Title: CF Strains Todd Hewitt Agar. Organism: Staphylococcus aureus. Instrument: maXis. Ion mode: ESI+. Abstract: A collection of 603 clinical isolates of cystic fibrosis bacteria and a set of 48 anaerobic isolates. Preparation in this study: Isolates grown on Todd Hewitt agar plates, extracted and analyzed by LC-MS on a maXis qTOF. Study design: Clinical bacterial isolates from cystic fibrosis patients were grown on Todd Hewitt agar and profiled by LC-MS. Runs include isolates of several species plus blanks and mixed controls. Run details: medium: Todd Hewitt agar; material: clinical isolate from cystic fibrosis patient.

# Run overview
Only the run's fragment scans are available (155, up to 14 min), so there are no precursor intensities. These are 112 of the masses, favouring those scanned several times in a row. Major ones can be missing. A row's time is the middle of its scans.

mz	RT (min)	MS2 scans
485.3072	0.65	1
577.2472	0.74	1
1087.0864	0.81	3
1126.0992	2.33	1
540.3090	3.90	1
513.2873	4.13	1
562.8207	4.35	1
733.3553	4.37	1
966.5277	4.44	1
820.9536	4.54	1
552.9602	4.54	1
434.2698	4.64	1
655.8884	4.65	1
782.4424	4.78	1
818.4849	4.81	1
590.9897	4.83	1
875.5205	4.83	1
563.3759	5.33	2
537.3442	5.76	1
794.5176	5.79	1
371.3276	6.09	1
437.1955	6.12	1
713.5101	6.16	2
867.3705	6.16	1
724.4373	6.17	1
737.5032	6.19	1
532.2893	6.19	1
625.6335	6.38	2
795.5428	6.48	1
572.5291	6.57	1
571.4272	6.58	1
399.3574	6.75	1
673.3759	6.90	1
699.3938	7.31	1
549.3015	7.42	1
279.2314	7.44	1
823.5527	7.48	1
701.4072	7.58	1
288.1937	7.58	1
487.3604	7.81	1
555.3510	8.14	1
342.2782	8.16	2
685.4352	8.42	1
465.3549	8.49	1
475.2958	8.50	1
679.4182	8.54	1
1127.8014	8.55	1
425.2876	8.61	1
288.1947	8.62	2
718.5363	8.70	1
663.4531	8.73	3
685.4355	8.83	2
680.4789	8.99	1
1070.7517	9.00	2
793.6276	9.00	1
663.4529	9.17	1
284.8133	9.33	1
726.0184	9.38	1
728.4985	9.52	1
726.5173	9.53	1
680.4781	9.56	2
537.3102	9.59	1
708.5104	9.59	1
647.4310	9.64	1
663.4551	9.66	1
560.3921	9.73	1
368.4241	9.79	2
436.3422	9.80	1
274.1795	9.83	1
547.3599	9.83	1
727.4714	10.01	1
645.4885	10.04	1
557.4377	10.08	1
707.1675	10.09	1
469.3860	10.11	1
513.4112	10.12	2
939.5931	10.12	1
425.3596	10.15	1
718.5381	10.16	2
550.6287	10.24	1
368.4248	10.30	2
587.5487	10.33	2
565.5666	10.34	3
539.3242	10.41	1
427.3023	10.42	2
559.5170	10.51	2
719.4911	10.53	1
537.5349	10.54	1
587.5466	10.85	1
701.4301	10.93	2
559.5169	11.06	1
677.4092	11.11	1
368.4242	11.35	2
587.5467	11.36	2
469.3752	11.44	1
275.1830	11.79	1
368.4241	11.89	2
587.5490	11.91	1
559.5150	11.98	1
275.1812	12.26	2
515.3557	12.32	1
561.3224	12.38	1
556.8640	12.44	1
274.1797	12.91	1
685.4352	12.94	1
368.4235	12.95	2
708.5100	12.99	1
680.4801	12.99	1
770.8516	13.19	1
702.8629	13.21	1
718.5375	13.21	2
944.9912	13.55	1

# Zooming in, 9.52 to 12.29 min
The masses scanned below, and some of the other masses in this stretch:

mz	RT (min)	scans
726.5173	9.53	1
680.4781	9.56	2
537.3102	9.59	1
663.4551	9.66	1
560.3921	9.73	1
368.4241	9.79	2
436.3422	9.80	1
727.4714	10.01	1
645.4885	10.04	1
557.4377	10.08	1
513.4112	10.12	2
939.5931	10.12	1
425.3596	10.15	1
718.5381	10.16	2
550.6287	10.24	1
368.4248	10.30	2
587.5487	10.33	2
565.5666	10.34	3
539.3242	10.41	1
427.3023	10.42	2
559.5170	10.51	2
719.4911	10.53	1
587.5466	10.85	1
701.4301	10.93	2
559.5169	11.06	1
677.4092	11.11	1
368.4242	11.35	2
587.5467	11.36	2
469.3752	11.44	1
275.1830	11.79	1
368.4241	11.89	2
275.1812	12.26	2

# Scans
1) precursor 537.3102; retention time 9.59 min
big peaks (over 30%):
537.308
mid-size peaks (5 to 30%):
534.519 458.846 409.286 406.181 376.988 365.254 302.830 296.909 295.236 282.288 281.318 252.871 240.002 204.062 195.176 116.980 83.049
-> Best ion formula, uncertain: C31H47NaO4P+. This ion alone may not settle the call.

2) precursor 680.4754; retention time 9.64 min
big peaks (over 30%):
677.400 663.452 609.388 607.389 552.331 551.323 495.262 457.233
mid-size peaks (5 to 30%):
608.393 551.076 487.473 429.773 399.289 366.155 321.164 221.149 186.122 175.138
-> Best ion formula, uncertain: C42H67NO4P+. A better scan would help confirm this.

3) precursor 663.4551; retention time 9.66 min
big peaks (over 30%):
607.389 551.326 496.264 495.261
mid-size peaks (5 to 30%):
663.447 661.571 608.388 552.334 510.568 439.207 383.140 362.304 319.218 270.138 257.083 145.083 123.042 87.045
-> Tentatively Tris(2,4-di-tert-butylphenyl)phosphate, CC(C)(C)c1ccc(OP(=O)(Oc2ccc(C(C)(C)C)cc2C(C)(C)C)Oc2ccc(C(C)(C)C)cc2C(C)(C)C)c(C(C)(C)C)c1 or a related isomer (C42H63O4P, [M+H]+).

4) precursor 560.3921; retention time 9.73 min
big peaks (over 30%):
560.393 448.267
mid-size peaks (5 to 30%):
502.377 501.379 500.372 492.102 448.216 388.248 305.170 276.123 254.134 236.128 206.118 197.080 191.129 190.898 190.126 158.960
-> C31H55NNaO6+; most likely C31H55NO6 as [M+Na]+. No structure assigned. A better scan would help confirm this. Estimated probability 0.78.
Peak assignments:
560.393 = C31H55NNaO6+ (precursor)
448.267 = C23H39NNaO6+
388.248 = C21H35NNaO4+
305.170 = C16H26NaO4+
276.123 = C15H18NO4+
254.134 = C11H21NNaO4+
236.128 = C13H18NO3+
206.118 = C12H16NO2+
197.080 = C10H13O4+

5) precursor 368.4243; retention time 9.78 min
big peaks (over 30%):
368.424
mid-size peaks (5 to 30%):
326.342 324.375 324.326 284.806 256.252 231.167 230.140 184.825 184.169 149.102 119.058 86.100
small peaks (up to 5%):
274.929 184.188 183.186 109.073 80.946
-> Best ion formula, uncertain: C25H54N+. A better scan would help confirm this.

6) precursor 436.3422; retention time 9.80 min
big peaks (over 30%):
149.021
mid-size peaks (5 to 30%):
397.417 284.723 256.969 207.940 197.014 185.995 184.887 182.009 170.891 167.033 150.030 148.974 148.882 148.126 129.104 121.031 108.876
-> Best ion formula, uncertain: C26H46NO4+. Some main peaks are unassigned, so the spectrum may be mixed.

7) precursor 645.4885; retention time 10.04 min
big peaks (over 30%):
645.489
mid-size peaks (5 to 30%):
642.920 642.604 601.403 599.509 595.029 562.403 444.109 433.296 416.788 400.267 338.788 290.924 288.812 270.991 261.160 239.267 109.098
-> Best ion formula, uncertain: C34H70NaO9+. This ion alone may not settle the call. Some main peaks are unassigned, so the spectrum may be mixed.

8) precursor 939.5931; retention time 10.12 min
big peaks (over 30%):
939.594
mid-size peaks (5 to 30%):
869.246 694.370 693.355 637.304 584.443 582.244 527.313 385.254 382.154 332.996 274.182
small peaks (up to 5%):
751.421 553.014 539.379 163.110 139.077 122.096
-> Best ion formula, uncertain: C56H84NaO10+. This ion alone may not settle the call. Estimated probability 0.80.
Peak assignments:
939.594 = C56H84NaO10+ (precursor)
751.421 = C45H60NaO8+
539.379 = C27H55O10+
163.110 = C9H16NaO+

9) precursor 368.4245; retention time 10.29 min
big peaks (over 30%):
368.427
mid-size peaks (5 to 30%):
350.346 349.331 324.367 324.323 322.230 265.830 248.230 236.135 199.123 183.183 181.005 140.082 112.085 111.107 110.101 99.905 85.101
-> Best ion formula, uncertain: C25H54N+. A better scan would help confirm this.

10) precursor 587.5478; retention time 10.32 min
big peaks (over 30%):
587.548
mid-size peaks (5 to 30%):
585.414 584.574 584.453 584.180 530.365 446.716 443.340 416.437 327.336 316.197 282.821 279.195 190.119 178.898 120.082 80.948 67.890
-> Best ion formula, uncertain: C36H72N2NaO2+. This ion alone may not settle the call. Some main peaks are unassigned, so the spectrum may be mixed.

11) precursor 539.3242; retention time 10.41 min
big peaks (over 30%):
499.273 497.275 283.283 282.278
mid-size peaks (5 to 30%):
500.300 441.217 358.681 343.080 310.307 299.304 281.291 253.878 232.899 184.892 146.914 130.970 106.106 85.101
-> Ion formula C31H49NaO4P+; adduct and structure open. This ion alone may not settle the call. Some main peaks are unassigned, so the spectrum may be mixed.

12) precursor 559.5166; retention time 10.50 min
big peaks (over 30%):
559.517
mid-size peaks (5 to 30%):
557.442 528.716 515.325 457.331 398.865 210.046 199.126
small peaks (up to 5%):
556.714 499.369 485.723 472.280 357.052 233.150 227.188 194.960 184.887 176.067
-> Best ion formula, uncertain: C34H68N2NaO2+. This ion alone may not settle the call.

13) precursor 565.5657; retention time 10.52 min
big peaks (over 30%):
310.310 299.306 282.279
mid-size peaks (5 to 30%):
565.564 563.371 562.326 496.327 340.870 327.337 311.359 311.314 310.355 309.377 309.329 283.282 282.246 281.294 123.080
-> Tentatively N-[2-(hexadecanoylamino)ethyl]octadecanamide, CCCCCCCCCCCCCCCCCC(=O)NCCNC(=O)CCCCCCCCCCCCCCC or a related isomer (C36H72N2O2, [M+H]+). Estimated probability 0.70.
Peak assignments:
565.564 = C36H73N2O2+ (precursor)
327.337 = C20H43N2O+
310.310 = C20H40NO+
299.306 = C18H39N2O+
282.279 = C18H36NO+
281.294 = C18H37N2+
123.080 = C8H11O+

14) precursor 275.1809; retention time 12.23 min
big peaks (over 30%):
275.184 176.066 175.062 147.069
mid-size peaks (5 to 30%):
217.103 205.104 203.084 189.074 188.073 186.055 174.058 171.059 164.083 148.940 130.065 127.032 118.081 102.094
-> No annotation.

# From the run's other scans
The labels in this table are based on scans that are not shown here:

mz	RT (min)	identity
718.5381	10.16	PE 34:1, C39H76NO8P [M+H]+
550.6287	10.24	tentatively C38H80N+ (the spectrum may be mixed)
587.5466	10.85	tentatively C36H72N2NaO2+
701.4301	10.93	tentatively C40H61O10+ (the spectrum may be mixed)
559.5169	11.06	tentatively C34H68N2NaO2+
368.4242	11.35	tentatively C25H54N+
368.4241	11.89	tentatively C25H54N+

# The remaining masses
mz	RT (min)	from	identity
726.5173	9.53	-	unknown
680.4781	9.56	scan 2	tentatively C42H67NO4P+
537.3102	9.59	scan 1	tentatively C31H47NaO4P+
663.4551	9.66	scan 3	tentatively Tris(2,4-di-tert-butylphenyl)phosphate or an isomer, C42H63O4P [M+H]+, usually a lab contaminant
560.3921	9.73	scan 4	probably C31H55NO6 [M+Na]+
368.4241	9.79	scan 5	tentatively C25H54N+
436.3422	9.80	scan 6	tentatively C26H46NO4+ (the spectrum may be mixed)
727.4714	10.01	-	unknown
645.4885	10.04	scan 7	tentatively C34H70NaO9+ (the spectrum may be mixed)
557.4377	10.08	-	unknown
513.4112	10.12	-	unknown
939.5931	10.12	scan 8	tentatively C56H84NaO10+
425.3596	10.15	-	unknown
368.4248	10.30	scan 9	tentatively C25H54N+
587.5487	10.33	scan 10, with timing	probably [M+Na]+ of the molecule that gives 565.5666 (tentatively N-[2-(hexadecanoylamino)ethyl]octadecanamide or an isomer), usually a lab contaminant
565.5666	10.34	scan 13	tentatively N-[2-(hexadecanoylamino)ethyl]octadecanamide or an isomer, C36H72N2O2 [M+H]+, usually a lab contaminant
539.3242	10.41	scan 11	probably C31H49NaO4P+ (the spectrum may be mixed)
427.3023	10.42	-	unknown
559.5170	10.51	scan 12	tentatively C34H68N2NaO2+
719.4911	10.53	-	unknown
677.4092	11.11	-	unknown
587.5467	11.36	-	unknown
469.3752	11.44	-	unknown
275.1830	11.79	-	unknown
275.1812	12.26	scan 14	unknown

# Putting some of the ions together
- At 10.34 min, 2 masses probably come from one molecule, tentatively N-[2-(hexadecanoylamino)ethyl]octadecanamide or an isomer (C36H72N2O2), usually a lab contaminant: 565.5666 [M+H]+ and 587.5487 [M+Na]+.